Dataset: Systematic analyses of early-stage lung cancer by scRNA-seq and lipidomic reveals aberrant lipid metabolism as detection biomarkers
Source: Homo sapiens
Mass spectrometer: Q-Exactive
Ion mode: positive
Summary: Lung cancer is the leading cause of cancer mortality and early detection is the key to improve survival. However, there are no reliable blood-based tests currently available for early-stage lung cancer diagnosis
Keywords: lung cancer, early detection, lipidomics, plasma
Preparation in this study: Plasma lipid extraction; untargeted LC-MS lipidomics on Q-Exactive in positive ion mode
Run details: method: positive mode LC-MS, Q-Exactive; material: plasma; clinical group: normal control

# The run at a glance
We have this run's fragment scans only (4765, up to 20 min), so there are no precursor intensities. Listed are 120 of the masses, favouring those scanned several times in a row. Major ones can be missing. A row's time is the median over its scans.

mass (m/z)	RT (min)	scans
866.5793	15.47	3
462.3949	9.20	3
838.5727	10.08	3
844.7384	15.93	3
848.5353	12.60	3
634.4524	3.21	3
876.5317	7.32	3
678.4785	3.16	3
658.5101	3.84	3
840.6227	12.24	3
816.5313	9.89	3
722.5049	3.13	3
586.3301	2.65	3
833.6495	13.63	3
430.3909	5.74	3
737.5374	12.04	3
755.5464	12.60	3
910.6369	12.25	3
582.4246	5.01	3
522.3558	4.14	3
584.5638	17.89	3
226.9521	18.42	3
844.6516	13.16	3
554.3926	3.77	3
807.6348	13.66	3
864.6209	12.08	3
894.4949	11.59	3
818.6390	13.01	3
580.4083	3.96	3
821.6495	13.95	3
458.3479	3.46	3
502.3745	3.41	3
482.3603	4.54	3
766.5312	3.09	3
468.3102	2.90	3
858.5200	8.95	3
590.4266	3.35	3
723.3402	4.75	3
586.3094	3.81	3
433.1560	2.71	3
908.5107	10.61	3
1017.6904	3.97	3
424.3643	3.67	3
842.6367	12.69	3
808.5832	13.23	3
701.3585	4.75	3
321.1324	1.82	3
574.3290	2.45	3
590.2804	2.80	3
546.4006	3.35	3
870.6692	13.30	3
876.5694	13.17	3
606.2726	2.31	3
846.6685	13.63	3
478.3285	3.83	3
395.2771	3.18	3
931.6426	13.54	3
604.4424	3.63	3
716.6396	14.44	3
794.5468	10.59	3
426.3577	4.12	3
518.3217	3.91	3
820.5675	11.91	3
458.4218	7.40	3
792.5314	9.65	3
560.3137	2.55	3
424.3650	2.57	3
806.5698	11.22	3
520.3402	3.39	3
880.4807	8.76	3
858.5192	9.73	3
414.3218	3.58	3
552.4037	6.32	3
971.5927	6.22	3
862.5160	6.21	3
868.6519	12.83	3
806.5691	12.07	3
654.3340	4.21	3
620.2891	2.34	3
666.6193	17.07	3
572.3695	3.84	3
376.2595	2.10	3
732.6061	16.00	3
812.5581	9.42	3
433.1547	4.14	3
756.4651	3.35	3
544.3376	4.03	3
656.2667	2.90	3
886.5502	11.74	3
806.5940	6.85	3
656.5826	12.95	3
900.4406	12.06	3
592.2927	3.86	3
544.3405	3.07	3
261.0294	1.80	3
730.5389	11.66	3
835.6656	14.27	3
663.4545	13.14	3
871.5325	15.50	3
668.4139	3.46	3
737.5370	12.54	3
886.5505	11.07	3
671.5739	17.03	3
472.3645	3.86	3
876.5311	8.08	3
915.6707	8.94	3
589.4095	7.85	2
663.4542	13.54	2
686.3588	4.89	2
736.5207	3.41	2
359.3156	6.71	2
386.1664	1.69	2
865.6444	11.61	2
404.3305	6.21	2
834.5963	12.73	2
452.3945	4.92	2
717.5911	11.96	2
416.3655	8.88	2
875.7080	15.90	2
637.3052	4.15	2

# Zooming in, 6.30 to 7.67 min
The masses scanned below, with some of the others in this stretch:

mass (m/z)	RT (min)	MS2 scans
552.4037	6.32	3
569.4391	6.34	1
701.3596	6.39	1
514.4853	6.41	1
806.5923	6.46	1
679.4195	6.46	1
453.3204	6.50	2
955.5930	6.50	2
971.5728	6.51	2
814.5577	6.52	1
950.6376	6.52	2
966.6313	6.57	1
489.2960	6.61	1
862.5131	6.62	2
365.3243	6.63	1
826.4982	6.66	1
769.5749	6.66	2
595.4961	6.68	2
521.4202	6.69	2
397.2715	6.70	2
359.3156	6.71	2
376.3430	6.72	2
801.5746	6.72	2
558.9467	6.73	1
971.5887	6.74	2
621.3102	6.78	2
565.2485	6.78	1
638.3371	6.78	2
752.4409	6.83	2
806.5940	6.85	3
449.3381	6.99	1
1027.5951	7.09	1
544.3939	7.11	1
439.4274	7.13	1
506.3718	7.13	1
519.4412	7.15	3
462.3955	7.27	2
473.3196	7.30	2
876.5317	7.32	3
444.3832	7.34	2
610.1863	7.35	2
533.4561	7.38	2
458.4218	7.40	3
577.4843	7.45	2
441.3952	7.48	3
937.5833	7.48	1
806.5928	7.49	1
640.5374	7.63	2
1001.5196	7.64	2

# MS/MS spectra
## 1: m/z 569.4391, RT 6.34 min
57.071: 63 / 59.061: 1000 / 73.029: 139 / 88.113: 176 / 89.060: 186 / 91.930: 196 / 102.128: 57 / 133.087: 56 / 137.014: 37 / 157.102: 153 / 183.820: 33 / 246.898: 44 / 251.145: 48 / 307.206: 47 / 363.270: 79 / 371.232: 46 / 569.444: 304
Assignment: Small ions: 102.128 C6H16N+, 89.060 C4H9O2+, 88.113 C5H14N+, 73.029 C3H5O2+, 59.061 C2H7N2+, 57.071 C4H9+. Possible markers: 89.060 (polyethylene glycol unit). No confident formula. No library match.

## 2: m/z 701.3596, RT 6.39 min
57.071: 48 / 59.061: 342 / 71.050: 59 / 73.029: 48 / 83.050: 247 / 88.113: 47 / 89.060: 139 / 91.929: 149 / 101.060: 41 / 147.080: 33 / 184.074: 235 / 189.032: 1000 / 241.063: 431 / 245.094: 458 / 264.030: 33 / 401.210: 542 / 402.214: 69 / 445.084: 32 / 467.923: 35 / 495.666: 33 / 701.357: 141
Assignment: Ion formula probably C35H59O10P2+.
Fragment ions: m/z 701.357 C35H59O10P2+ precursor; m/z 401.210 C20H34O6P+; m/z 245.094 C11H18O4P+; m/z 241.063 C11H14O4P+; m/z 189.032 C7H10O4P+; m/z 101.060 C5H9O2+; m/z 83.050 C5H7O+; m/z 73.029 C3H5O2+; m/z 71.050 C4H7O+; m/z 57.071 C4H9+
Candidates for C35H58O10P2 [M+H]+, with the chance of each: 14% COP(=O)(OCC(CO)(CO)COP(=O)(OC)Oc1ccc(C(C)(C)C)cc1C(C)(C)C)Oc1ccc(C(C)(C)C)cc1C(C)(C)C (in silico); 86% none of these

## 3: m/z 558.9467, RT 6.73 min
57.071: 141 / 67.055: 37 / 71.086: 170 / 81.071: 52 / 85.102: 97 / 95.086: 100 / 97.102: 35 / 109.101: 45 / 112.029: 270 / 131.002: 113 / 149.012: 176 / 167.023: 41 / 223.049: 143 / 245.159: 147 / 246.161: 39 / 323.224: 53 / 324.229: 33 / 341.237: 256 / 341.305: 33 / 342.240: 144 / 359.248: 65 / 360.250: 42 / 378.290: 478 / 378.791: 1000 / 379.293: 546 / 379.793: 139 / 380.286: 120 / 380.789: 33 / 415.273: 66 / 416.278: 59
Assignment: Small ions: 95.086 C7H11+, 85.102 C6H13+, 81.071 C6H9+, 71.086 C5H11+, 57.071 C4H9+. No confident formula. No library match.

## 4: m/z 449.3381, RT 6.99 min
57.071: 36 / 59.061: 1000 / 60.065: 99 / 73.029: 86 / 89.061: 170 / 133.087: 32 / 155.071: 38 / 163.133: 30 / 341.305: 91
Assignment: Formula candidates: C26H45N2O4+ 0.56. The first would be C26H44N2O4 as [M+H]+. If C26H45N2O4+: fragment formulas: 341.305 C21H41O3+, 73.029 C3H5O2+, 59.061 C2H7N2+. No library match.

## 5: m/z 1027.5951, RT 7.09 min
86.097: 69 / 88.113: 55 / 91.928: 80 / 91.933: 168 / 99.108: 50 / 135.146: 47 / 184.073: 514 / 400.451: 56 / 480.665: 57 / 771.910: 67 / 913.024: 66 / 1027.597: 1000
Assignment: Small ions: 88.113 C5H14N+, 86.097 C5H12N+. No confident formula. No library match.

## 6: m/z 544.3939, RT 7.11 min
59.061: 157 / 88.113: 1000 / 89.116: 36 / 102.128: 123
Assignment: Small ions: 102.128 C6H16N+, 88.113 C5H14N+, 59.061 C2H7N2+. Formula candidates: C28H54N3O7+ 0.13. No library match.

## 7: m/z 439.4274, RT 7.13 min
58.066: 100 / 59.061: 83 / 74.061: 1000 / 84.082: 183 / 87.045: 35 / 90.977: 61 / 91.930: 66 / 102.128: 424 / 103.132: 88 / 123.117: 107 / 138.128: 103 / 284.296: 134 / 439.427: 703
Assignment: Tentatively CCCCCCCCCCCCCCCCCC(=O)NC1CC(C)(C)N(O)C(C)(C)C1 or a related isomer (C27H54N2O2, [M+H]+).
Fragment ions: m/z 439.427 C27H55N2O2+ precursor; m/z 284.296 C18H38NO+; m/z 138.128 C9H16N+; m/z 123.117 C9H15+; m/z 102.128 C6H16N+; m/z 84.082 C5H10N+; m/z 74.061 C3H8NO+; m/z 59.061 C2H7N2+; m/z 58.066 C3H8N+

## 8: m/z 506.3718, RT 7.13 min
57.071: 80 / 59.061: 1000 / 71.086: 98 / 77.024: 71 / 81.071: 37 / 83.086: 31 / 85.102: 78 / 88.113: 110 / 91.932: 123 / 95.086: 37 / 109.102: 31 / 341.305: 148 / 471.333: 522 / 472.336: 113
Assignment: Small ions: 88.113 C5H14N+, 85.102 C6H13+, 77.024 C2H5O3+, 71.086 C5H11+, 59.061 C2H7N2+, 57.071 C4H9+. No confident formula. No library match.

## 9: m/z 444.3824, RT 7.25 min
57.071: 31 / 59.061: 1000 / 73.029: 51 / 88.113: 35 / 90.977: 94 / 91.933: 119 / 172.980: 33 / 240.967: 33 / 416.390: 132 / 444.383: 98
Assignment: Ion formula probably C29H50NO2+. This ion alone may not settle the call. Some main peaks are unassigned, so the spectrum may be mixed.

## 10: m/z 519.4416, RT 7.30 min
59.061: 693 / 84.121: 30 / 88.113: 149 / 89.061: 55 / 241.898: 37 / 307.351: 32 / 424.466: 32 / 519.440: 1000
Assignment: Ion formula C31H60NaO4+; adduct and structure open. This ion alone may not settle the call.

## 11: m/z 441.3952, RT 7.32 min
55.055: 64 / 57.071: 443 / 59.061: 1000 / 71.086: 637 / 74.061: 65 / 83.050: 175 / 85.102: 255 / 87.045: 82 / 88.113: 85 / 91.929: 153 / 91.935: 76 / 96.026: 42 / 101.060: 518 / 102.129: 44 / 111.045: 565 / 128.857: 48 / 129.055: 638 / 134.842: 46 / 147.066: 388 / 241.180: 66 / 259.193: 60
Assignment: Ion C27H53O4+, likely [M+H]+ of C27H52O4; structure open. Class: Fatty Acyls.
Fragment ions: m/z 259.193 C14H27O4+; m/z 241.180 C14H25O3+; m/z 147.066 C6H11O4+; m/z 129.055 C6H9O3+; m/z 111.045 C6H7O2+; m/z 101.060 C5H9O2+; m/z 87.045 C4H7O2+; m/z 85.102 C6H13+; m/z 83.050 C5H7O+; m/z 71.086 C5H11+; m/z 57.071 C4H9+; m/z 55.055 C4H7+
Candidates for C27H52O4 [M+H]+, with the chance of each: 14% CCCCCCCCCCCCCOC(=O)CCCCC(=O)OCCCCCCCC (in silico); 86% none of these

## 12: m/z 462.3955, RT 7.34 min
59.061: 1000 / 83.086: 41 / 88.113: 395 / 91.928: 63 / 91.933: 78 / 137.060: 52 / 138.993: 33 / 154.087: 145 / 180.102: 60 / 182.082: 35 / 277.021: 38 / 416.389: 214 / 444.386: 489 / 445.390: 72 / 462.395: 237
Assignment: Ion formula C29H52NO3+; adduct and structure open. A better scan would help confirm this.
Fragment ions: m/z 462.395 C29H52NO3+ precursor; m/z 444.386 C29H50NO2+; m/z 416.389 C28H50NO+; m/z 180.102 C10H14NO2+; m/z 154.087 C8H12NO2+; m/z 137.060 C8H9O2+; m/z 88.113 C5H14N+; m/z 83.086 C6H11+

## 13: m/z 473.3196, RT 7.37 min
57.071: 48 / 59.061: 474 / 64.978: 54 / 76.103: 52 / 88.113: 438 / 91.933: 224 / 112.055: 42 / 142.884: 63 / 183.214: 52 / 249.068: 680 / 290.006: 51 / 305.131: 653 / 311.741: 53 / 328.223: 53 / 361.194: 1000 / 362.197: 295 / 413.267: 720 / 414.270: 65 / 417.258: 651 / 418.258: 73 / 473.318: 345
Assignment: Ion C29H46O3P+, likely [M+H]+ of C29H45O3P; structure open. Class: Benzene and substituted derivatives. A better scan would help confirm this.
Fragment ions: m/z 473.318 C29H46O3P+ precursor; m/z 417.258 C25H38O3P+; m/z 361.194 C21H30O3P+; m/z 305.131 C17H22O3P+; m/z 249.068 C13H14O3P+; m/z 57.071 C4H9+
Candidates for C29H45O3P [M+H]+, with the chance of each: 20% CC(C)(C)c1ccc(OP(C)(=O)Oc2ccc(C(C)(C)C)cc2C(C)(C)C)c(C(C)(C)C)c1; 11% bis(2,4-ditert-butylphenyl) methyl phosphite, COP(Oc1ccc(C(C)(C)C)cc1C(C)(C)C)Oc1ccc(C(C)(C)C)cc1C(C)(C)C; 9% Cc1cc(C(C)(C)C)c(OP(O)Oc2ccc(C(C)(C)C)cc2C(C)(C)C)c(C(C)(C)C)c1; 60% none of these

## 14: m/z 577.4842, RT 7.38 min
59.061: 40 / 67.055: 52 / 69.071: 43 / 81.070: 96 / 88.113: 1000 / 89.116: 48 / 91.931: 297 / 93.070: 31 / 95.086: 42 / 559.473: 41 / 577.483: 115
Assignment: Ion formula probably C36H65O5+. This ion alone may not settle the call. Some main peaks are unassigned, so the spectrum may be mixed.

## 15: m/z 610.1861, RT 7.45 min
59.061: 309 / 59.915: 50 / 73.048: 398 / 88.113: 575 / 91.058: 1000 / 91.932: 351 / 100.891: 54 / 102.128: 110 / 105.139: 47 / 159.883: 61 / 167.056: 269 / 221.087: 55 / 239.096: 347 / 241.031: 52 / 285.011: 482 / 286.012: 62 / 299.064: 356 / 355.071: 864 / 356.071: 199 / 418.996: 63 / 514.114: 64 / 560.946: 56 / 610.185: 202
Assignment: Likely siloxane background ion.

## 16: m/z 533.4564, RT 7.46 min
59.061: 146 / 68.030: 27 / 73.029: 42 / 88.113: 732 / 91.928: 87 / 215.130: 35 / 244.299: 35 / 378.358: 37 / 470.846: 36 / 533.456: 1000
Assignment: Ion formula C32H62NaO4+; adduct and structure open. This ion alone may not settle the call.

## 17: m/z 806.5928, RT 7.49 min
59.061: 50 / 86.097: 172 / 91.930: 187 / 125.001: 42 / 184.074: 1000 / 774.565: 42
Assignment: Tentatively the lipid PC 35:1;O2 (C43H84NO10P, [M+H]+).
Fragment ions: m/z 774.565 C42H81NO9P+; m/z 184.074 C5H15NO4P+; m/z 125.001 C2H6O4P+; m/z 86.097 C5H12N+

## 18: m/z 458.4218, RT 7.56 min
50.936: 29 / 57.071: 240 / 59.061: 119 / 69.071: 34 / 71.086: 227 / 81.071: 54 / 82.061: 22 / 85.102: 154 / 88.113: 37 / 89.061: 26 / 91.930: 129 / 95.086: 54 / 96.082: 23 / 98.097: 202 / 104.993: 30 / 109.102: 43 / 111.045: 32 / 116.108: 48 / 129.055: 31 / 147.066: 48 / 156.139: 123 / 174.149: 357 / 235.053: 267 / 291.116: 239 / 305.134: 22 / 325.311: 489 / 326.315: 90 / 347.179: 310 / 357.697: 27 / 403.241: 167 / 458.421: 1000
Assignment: Ion formula probably C27H56NO4+. A better scan would help confirm this.
Fragment ions: m/z 458.421 C27H56NO4+ precursor; m/z 325.311 C21H41O2+; m/z 174.149 C9H20NO2+; m/z 156.139 C9H18NO+; m/z 147.066 C6H11O4+; m/z 129.055 C6H9O3+; m/z 116.108 C6H14NO+; m/z 111.045 C6H7O2+; m/z 109.102 C8H13+; m/z 98.097 C6H12N+; m/z 96.082 C6H10N+; m/z 95.086 C7H11+; m/z 88.113 C5H14N+; m/z 85.102 C6H13+; m/z 81.071 C6H9+; m/z 71.086 C5H11+; m/z 69.071 C5H9+; m/z 57.071 C4H9+

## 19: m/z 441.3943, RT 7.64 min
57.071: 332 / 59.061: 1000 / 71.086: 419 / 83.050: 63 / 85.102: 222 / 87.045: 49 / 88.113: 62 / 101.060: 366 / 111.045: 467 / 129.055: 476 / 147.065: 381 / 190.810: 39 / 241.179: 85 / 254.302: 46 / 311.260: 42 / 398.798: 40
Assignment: Ion C27H53O4+, likely [M+H]+ of C27H52O4; structure open. Class: Fatty Acyls.
Fragment ions: m/z 311.260 C19H35O3+; m/z 147.065 C6H11O4+; m/z 129.055 C6H9O3+; m/z 111.045 C6H7O2+; m/z 101.060 C5H9O2+; m/z 87.045 C4H7O2+; m/z 85.102 C6H13+; m/z 83.050 C5H7O+; m/z 71.086 C5H11+; m/z 57.071 C4H9+
Candidates for C27H52O4 [M+H]+, with the chance of each: 14% CCCCCCCCCCCCCOC(=O)CCCCC(=O)OCCCCCCCC (in silico); 86% none of these

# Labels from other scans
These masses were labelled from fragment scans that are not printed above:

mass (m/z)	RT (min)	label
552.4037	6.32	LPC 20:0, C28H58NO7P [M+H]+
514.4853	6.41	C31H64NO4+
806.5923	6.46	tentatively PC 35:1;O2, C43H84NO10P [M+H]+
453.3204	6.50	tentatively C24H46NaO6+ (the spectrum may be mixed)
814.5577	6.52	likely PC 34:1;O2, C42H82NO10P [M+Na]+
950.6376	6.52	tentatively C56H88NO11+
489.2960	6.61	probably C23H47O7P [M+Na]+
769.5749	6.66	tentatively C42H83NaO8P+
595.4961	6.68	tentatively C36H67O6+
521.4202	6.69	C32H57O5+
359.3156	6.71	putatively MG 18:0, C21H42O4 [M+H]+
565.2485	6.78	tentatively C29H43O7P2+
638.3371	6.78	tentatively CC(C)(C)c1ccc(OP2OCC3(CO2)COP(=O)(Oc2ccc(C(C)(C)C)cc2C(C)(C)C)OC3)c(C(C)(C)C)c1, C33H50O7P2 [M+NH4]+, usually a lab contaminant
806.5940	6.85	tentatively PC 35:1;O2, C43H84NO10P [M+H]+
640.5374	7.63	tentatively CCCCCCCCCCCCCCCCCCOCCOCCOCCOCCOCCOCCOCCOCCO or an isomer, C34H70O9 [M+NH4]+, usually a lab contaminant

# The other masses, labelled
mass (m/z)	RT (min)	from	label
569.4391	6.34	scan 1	not assigned
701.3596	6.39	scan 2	tentatively C35H59O10P2+
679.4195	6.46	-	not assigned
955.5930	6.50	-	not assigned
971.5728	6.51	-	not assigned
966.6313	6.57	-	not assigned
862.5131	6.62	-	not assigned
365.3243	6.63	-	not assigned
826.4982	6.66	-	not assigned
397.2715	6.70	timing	probably [M+K]+ of the molecule that gives 359.3156 (putatively MG 18:0)
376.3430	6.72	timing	probably [M+NH4]+ of the molecule that gives 359.3156 (putatively MG 18:0)
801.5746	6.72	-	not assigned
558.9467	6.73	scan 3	not assigned
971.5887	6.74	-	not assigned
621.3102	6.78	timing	probably [M+H]+ of the molecule that gives 638.3371 (C33H50O7P2), usually a lab contaminant
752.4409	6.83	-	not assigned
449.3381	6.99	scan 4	not assigned
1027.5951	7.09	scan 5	not assigned
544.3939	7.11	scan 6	not assigned
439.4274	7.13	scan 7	tentatively CCCCCCCCCCCCCCCCCC(=O)NC1CC(C)(C)N(O)C(C)(C)C1 or an isomer, C27H54N2O2 [M+H]+, usually a lab contaminant
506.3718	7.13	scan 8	not assigned
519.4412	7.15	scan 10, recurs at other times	probably C31H60NaO4+ (perhaps background, or a peak's tail)
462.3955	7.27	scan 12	probably C29H52NO3+
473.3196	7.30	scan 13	probably C29H45O3P [M+H]+
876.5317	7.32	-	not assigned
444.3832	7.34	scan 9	tentatively C29H50NO2+ (the spectrum may be mixed)
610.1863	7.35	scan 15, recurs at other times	probably a siloxane background ion (perhaps background, or a peak's tail)
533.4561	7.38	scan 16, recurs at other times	probably C32H62NaO4+ (perhaps background, or a peak's tail)
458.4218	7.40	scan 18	tentatively C27H56NO4+
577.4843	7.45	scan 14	tentatively C36H65O5+ (the spectrum may be mixed)
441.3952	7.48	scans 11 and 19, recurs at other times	probably C27H52O4 [M+H]+ (perhaps background, or a peak's tail)
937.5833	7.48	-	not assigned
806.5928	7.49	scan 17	tentatively PC 35:1;O2, C43H84NO10P [M+H]+
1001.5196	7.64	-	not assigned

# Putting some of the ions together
- At 6.71 min, 3 masses probably come from one molecule, putatively MG 18:0 (C21H42O4): 359.3156 [M+H]+, 376.3430 [M+NH4]+ and 397.2715 [M+K]+.
- At 6.78 min, 2 masses probably come from one molecule, tentatively CC(C)(C)c1ccc(OP2OCC3(CO2)COP(=O)(Oc2ccc(C(C)(C)C)cc2C(C)(C)C)OC3)c(C(C)(C)C)c1 (C33H50O7P2), usually a lab contaminant: 638.3371 [M+NH4]+ and 621.3102 [M+H]+.